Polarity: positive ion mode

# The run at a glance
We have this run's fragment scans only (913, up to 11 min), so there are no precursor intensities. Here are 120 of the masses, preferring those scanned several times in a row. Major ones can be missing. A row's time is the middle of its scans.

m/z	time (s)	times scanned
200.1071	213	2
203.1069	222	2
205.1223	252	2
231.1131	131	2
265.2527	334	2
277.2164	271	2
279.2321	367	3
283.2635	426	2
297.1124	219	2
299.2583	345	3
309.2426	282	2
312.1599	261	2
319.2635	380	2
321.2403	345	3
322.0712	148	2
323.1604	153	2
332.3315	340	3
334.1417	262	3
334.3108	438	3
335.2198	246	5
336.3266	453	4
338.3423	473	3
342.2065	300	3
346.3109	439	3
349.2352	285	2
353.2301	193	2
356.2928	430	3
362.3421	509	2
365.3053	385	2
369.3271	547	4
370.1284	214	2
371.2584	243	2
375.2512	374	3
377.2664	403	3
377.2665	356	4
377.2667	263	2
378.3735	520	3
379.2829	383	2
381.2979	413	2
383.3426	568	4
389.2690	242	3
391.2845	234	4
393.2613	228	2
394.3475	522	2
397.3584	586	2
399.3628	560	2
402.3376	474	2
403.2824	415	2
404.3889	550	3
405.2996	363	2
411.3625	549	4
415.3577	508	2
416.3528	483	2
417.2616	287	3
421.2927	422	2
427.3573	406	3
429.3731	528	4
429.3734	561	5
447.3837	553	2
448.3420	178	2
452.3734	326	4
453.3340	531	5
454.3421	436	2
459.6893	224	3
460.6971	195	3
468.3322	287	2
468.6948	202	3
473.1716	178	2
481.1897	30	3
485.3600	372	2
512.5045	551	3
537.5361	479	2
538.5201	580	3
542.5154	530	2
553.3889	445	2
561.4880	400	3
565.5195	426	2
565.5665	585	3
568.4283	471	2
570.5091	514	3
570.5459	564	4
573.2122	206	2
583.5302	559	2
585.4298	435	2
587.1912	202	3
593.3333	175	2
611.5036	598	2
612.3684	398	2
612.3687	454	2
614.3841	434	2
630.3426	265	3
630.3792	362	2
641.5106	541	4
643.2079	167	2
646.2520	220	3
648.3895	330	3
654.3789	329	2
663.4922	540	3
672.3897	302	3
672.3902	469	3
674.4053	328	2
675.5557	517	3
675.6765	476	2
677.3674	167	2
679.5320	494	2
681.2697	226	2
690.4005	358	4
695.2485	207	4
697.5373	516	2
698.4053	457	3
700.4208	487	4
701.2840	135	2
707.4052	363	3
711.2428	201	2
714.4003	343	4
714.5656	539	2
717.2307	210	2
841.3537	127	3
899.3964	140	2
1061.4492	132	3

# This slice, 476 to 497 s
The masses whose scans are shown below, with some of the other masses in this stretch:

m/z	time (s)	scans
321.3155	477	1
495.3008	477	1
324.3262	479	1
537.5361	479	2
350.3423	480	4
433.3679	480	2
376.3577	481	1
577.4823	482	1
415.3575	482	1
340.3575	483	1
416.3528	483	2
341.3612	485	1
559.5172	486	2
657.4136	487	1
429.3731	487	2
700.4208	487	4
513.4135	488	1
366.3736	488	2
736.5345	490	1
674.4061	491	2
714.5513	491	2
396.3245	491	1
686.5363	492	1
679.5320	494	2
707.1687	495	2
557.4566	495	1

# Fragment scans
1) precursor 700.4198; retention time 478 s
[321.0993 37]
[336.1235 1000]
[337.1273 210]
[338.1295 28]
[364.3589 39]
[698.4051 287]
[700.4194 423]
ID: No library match. Tentative formulas, best first: C38H63KNO8+, score 0.17.

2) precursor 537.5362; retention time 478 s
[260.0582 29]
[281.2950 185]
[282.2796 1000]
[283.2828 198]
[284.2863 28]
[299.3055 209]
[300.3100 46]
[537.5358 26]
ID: Tentatively N-[2-(hexadecanoylamino)ethyl]hexadecanamide, CCCCCCCCCCCCCCCC(=O)NCCNC(=O)CCCCCCCCCCCCCCC or a related isomer (C34H68N2O2, [M+H]+). (p = 0.68). Class: Fatty Acyls.
Peak assignments: 281.2950: C18H37N2+; 282.2796: C18H36NO+; 299.3055: C18H39N2O+; 537.5358: C34H69N2O2+ (precursor)

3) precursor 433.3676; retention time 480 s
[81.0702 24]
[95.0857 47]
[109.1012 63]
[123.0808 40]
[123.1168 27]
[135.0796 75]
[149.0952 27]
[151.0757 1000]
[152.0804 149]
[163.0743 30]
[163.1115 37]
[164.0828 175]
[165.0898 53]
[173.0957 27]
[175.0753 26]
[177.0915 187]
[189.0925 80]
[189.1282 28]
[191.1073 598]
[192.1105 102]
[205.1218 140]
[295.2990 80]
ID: Best ion formula, uncertain: C28H49O3+. (p = 0.62). Class: Prenol lipids.
Peak assignments: 95.0857: C7H11+; 109.1012: C8H13+; 123.0808: C8H11O+; 151.0757: C9H11O2+; 164.0828: C10H12O2+•; 177.0915: C11H13O2+; 191.1073: C12H15O2+; 205.1218: C13H17O2+; 295.2990: C20H39O+
Ranked candidates for C28H48O3 [M+H]+: 13'-Hydroxy-gamma-tocopherol, Cc1c(O)cc2c(c1C)OC(C)(CCCC(C)CCCC(C)CCCC(C)CO)CC2, p=0.10; Cc1c(O)cc2c(c1C)OC(C)(CCCC(C)CCCC(C)CCCC(C)C)C(O)C2 (in silico), p=0.03; Cc1cc(O)c(C)c2c1OC(C)(CCCC(C)CCCC(C)CCCC(C)CO)CC2 (in silico), p=0.03; not listed, p=0.84

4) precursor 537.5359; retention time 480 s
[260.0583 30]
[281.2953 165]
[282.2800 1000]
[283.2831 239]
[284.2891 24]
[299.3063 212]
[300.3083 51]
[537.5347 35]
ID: Tentatively N-[2-(hexadecanoylamino)ethyl]hexadecanamide, CCCCCCCCCCCCCCCC(=O)NCCNC(=O)CCCCCCCCCCCCCCC or a related isomer (C34H68N2O2, [M+H]+). (p = 0.68). Class: Fatty Acyls.
Peak assignments: 281.2953: C18H37N2+; 282.2800: C18H36NO+; 299.3063: C18H39N2O+; 537.5347: C34H69N2O2+ (precursor)

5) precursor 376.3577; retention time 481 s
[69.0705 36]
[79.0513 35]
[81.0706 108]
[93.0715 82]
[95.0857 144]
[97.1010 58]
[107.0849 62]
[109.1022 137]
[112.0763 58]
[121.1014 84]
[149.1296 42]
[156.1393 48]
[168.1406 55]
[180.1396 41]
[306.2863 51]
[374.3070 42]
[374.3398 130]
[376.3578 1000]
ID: Composition C25H46NO+; not identified further. (p = 0.95).
Peak assignments: 69.0705: C5H9+; 81.0706: C6H9+; 95.0857: C7H11+; 97.1010: C7H13+; 107.0849: C8H11+; 109.1022: C8H13+; 112.0763: C6H10NO+; 121.1014: C9H13+; 156.1393: C9H18NO+; 376.3578: C25H46NO+ (precursor)

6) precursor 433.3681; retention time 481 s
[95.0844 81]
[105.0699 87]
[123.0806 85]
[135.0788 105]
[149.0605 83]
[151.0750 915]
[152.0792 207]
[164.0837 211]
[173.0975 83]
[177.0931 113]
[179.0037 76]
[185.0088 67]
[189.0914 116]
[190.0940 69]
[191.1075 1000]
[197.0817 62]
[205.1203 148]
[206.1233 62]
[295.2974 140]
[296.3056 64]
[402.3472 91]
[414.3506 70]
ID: Best ion formula, uncertain: C28H49O3+. (p = 0.62).
Peak assignments: 105.0699: C8H9+; 123.0806: C8H11O+; 149.0605: C9H9O2+; 151.0750: C9H11O2+; 164.0837: C10H12O2+•; 189.0914: C12H13O2+; 191.1075: C12H15O2+
Ranked candidates for C28H48O3 [M+H]+: 13'-Hydroxy-gamma-tocopherol, Cc1c(O)cc2c(c1C)OC(C)(CCCC(C)CCCC(C)CCCC(C)CO)CC2, p=0.10; Cc1c(O)cc2c(c1C)OC(C)(CCCC(C)CCCC(C)CCCC(C)C)C(O)C2 (in silico), p=0.03; Cc1cc(O)c(C)c2c1OC(C)(CCCC(C)CCCC(C)CCCC(C)CO)CC2 (in silico), p=0.03; not listed, p=0.84

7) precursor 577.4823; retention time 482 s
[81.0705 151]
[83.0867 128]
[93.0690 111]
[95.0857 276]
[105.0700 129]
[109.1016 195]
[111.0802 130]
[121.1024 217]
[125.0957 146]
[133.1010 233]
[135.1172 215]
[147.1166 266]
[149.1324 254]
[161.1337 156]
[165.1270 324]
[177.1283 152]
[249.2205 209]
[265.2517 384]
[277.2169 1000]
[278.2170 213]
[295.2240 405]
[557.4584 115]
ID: Best ion formula, uncertain: C36H65O5+. (p = 0.63).
Peak assignments: 81.0705: C6H9+; 95.0857: C7H11+; 105.0700: C8H9+; 109.1016: C8H13+; 111.0802: C7H11O+; 125.0957: C8H13O+; 133.1010: C10H13+; 135.1172: C10H15+; 147.1166: C11H15+; 149.1324: C11H17+; 161.1337: C12H17+; 165.1270: C11H17O+; 177.1283: C12H17O+; 277.2169: C18H29O2+

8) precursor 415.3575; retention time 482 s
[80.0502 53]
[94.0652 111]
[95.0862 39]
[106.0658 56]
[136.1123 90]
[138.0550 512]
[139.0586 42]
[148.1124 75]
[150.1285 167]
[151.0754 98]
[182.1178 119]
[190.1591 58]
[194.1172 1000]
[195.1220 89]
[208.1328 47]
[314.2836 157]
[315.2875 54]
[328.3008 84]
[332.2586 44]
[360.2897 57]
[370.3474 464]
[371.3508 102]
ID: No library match. No formula scored well. Small ions: 148.1124 C10H14N+, 138.0550 C7H8NO2+, 136.1123 C9H14N+, 106.0658 C7H8N+, 94.0652 C6H8N+.

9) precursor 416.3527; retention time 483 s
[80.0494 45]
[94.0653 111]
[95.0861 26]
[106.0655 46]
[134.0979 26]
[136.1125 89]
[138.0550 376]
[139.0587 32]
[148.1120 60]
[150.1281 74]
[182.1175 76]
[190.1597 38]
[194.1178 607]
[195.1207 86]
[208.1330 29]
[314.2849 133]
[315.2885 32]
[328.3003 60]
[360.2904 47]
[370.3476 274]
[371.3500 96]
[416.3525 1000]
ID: Ion C27H46NO2+, likely [M+H]+ of C27H45NO2; structure open. (p = 0.78).
Peak assignments: 80.0494: C5H6N+; 94.0653: C6H8N+; 95.0861: C7H11+; 106.0655: C7H8N+; 136.1125: C9H14N+; 138.0550: C7H8NO2+; 148.1120: C10H14N+; 150.1281: C10H16N+; 182.1175: C10H16NO2+; 190.1597: C13H20N+; 194.1178: C11H16NO2+; 208.1330: C12H18NO2+; 314.2849: C22H36N+; 328.3003: C23H38N+; 360.2904: C23H38NO2+; 370.3476: C26H44N+; 416.3525: C27H46NO2+ (precursor)

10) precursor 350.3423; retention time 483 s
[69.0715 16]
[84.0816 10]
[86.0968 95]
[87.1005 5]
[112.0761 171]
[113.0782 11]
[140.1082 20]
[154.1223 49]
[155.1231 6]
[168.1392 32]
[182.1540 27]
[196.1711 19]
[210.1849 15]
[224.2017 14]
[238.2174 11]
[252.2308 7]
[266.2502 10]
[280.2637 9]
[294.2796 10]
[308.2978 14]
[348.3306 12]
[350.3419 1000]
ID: Likely the lipid FA 18:1 amide of piperidine (C23H43NO, [M+H]+). (p = 0.85).
Peak assignments: 84.0816: C5H10N+; 86.0968: C5H12N+; 112.0761: C6H10NO+; 154.1223: C9H16NO+; 168.1392: C10H18NO+; 182.1540: C11H20NO+; 210.1849: C13H24NO+; 224.2017: C14H26NO+; 238.2174: C15H28NO+; 280.2637: C18H34NO+; 294.2796: C19H36NO+; 350.3419: C23H44NO+ (precursor)

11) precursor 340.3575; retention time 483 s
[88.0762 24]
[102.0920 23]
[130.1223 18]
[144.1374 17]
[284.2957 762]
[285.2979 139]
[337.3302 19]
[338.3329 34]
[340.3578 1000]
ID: Tentatively N-butyloctadecanamide, CCCCCCCCCCCCCCCCCC(=O)NCCCC or a related isomer (C22H45NO, [M+H]+). (p = 0.51).
Peak assignments: 284.2957: C18H38NO+; 340.3578: C22H46NO+ (precursor)
Ranked candidates for C22H45NO [M+H]+: N-butyloctadecanamide, CCCCCCCCCCCCCCCCCC(=O)NCCCC, p=0.13; not listed, p=0.87

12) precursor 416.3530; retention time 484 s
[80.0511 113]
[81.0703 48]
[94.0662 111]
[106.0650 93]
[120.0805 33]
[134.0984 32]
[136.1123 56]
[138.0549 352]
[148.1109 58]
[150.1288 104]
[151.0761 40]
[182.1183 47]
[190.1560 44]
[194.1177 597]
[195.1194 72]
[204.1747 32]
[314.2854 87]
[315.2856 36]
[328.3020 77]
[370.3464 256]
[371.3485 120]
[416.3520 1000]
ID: Ion C27H46NO2+, likely [M+H]+ of C27H45NO2; structure open. (p = 0.77).
Peak assignments: 81.0703: C6H9+; 94.0662: C6H8N+; 106.0650: C7H8N+; 120.0805: C8H10N+; 136.1123: C9H14N+; 138.0549: C7H8NO2+; 150.1288: C10H16N+; 151.0761: C9H11O2+; 182.1183: C10H16NO2+; 194.1177: C11H16NO2+; 204.1747: C14H22N+; 314.2854: C22H36N+; 370.3464: C26H44N+; 416.3520: C27H46NO2+ (precursor)

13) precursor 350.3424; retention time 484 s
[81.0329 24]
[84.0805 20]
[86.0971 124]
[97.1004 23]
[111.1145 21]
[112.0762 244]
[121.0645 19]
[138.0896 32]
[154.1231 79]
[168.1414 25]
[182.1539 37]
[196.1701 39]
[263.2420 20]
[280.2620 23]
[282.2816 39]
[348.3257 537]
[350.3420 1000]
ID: Composition C23H44NO+; not identified further.

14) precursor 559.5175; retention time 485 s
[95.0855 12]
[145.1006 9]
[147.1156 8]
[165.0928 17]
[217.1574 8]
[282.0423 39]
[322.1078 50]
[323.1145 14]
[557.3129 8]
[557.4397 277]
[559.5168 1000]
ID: Composition C34H68N2NaO2+; not identified further. This ion alone may not settle the call.

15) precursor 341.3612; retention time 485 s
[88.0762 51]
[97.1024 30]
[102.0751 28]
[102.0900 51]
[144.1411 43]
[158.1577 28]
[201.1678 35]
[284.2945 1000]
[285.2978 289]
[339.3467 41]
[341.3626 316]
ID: Ion C22H46NO+, likely [M+H]+ of C22H45NO; structure open. The selected precursor is its M+1 isotope peak. (p = 0.93)

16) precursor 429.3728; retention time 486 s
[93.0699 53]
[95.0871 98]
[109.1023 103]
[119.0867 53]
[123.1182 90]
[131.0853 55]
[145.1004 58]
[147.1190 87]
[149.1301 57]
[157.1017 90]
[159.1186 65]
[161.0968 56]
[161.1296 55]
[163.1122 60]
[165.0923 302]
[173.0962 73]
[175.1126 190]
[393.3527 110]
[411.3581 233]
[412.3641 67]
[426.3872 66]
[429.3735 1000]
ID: Composition C29H49O2+; not identified further.

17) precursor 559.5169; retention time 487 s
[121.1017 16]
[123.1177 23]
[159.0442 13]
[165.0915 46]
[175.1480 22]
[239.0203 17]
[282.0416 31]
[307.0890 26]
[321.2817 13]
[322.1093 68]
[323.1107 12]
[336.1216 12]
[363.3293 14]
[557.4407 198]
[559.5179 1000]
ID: Composition C34H68N2NaO2+; not identified further. This ion alone may not settle the call.

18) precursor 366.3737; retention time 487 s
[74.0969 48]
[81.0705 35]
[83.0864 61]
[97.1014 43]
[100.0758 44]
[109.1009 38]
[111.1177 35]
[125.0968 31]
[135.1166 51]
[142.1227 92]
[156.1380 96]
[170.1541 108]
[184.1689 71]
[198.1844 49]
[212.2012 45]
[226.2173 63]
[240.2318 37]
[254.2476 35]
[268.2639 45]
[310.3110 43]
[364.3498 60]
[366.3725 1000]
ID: Ion C24H48NO+, likely [M+H]+ of C24H47NO; structure open. (p = 0.97). Class: Fatty Acyls.
Peak assignments: 74.0969: C4H12N+; 81.0705: C6H9+; 83.0864: C6H11+; 97.1014: C7H13+; 100.0758: C5H10NO+; 109.1009: C8H13+; 111.1177: C8H15+; 125.0968: C8H13O+; 135.1166: C10H15+; 142.1227: C8H16NO+; 156.1380: C9H18NO+; 170.1541: C10H20NO+; 184.1689: C11H22NO+; 212.2012: C13H26NO+; 226.2173: C14H28NO+; 240.2318: C15H30NO+; 254.2476: C16H32NO+; 268.2639: C17H34NO+; 310.3110: C20H40NO+; 366.3725: C24H48NO+ (precursor)
Ranked candidates for C24H47NO [M+H]+: N-pentylnonadec-9-enamide, CCCCCCCCCC=CCCCCCCCC(=O)NCCCCC, p=0.09; CCCCCCCCC=CCCCCCCCCCC(=O)NCCCC (in silico), p=0.05; not listed, p=0.86

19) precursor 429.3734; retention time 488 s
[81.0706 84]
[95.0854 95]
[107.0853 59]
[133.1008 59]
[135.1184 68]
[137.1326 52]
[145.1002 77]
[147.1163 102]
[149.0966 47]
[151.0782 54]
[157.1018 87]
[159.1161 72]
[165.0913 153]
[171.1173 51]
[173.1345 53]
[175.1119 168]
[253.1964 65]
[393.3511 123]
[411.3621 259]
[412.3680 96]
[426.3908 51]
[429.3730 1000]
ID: Composition C29H49O2+; not identified further. (p = 0.99).
Peak assignments: 81.0706: C6H9+; 95.0854: C7H11+; 107.0853: C8H11+; 133.1008: C10H13+; 137.1326: C10H17+; 147.1163: C11H15+; 149.0966: C10H13O+; 157.1018: C12H13+; 159.1161: C12H15+; 165.0913: C10H13O2+; 171.1173: C13H15+; 175.1119: C12H15O+; 393.3511: C29H45+; 411.3621: C29H47O+; 429.3730: C29H49O2+ (precursor)

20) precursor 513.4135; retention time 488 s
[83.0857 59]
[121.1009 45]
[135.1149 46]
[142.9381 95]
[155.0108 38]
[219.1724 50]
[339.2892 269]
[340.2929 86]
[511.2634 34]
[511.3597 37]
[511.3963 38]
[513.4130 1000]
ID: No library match. No formula scored well. Small ions: 121.1009 C9H13+, 83.0857 C6H11+.

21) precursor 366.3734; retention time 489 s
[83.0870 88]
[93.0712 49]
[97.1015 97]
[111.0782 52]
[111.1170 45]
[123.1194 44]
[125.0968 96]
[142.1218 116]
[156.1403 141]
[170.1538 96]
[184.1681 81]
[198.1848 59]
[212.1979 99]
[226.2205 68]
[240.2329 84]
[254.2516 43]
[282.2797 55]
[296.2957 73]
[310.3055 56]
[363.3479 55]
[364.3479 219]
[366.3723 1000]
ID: Composition C24H48NO+; not identified further.

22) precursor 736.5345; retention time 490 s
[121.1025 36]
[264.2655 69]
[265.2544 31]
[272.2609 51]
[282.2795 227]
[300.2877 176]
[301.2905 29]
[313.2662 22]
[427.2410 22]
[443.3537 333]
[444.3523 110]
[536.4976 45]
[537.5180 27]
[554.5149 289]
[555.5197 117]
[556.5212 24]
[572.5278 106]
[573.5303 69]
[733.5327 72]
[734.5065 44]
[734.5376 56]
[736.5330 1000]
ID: Composition C40H75NNaO9+; not identified further. This ion alone may not settle the call.

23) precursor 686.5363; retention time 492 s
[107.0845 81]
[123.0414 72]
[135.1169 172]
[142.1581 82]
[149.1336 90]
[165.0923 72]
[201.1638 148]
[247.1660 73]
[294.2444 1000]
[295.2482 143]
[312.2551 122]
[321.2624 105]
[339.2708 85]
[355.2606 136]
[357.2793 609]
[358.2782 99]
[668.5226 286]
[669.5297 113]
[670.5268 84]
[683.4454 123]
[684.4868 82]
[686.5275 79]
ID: Best ion formula, uncertain: C42H72NO6+.

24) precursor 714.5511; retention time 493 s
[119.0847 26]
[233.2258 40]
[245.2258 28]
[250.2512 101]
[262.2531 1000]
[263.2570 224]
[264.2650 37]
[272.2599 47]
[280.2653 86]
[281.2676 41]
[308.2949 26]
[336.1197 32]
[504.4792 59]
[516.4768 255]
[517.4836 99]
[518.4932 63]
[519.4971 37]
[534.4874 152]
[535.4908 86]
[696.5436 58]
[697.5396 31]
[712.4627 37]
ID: Tentatively the lipid HexCer 34:2;O3 (C40H75NO9, [M+H]+). (p = 0.52).
Peak assignments: 262.2531: C18H32N+; 504.4792: C33H62NO2+; 516.4768: C34H62NO2+; 517.4836: C31H65O5+; 518.4932: C34H64NO2+; 534.4874: C34H64NO3+; 696.5436: C40H74NO8+

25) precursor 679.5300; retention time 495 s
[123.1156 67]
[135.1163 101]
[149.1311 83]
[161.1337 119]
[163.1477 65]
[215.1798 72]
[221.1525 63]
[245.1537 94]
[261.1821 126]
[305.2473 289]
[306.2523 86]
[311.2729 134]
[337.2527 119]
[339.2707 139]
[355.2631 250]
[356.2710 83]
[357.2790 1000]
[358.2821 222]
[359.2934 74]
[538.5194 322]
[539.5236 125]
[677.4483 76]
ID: Ion C42H72NaO5+, likely [M+Na]+ of C42H72O5; structure open. (p = 0.73). Class: Steroids and steroid derivatives. This ion alone may not settle the call.
Peak assignments: 135.1163: C10H15+; 163.1477: C12H19+; 215.1798: C16H23+; 221.1525: C12H22NaO2+; 245.1537: C16H21O2+; 261.1821: C15H26NaO2+; 305.2473: C20H33O2+; 311.2729: C23H35+; 337.2527: C24H33O+; 355.2631: C24H35O2+; 357.2790: C24H37O2+; 359.2934: C22H40NaO2+

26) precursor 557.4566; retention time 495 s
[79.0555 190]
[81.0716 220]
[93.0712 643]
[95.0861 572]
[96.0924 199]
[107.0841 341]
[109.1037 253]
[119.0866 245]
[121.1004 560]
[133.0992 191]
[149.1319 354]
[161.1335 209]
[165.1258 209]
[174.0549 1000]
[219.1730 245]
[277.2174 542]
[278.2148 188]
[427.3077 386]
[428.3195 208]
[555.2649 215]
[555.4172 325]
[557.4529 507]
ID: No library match. No formula scored well. Small ions: 95.0861 C7H11+.

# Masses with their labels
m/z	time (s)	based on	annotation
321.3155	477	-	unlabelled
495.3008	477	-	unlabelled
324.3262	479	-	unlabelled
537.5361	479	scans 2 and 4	tentatively N-[2-(hexadecanoylamino)ethyl]hexadecanamide or an isomer, C34H68N2O2 [M+H]+, usually a lab contaminant
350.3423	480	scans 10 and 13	likely FA 18:1 amide of piperidine, C23H43NO [M+H]+
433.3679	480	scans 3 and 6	tentatively C28H49O3+
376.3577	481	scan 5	C25H46NO+
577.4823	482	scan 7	tentatively C36H65O5+
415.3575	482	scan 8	unlabelled
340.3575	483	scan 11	tentatively N-butyloctadecanamide or an isomer, C22H45NO [M+H]+
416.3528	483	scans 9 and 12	probably C27H45NO2 [M+H]+
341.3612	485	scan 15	perhaps an isotope peak of C22H46NO+
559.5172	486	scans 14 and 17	probably C34H68N2NaO2+
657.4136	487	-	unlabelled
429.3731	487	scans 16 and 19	probably C29H49O2+
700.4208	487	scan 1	unlabelled
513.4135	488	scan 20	unlabelled
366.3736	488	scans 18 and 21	probably C24H47NO [M+H]+
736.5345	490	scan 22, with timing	probably [M+Na]+ of the molecule that gives 714.5513 (tentatively HexCer 34:2;O3)
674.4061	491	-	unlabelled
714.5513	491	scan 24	tentatively HexCer 34:2;O3, C40H75NO9 [M+H]+
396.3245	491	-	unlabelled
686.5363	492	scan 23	tentatively C42H72NO6+
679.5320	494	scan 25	probably C42H72O5 [M+Na]+
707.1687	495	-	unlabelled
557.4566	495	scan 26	unlabelled

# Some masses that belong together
- At 491 s, 2 masses probably come from one molecule, tentatively HexCer 34:2;O3 (C40H75NO9): 714.5513 [M+H]+ and 736.5345 [M+Na]+.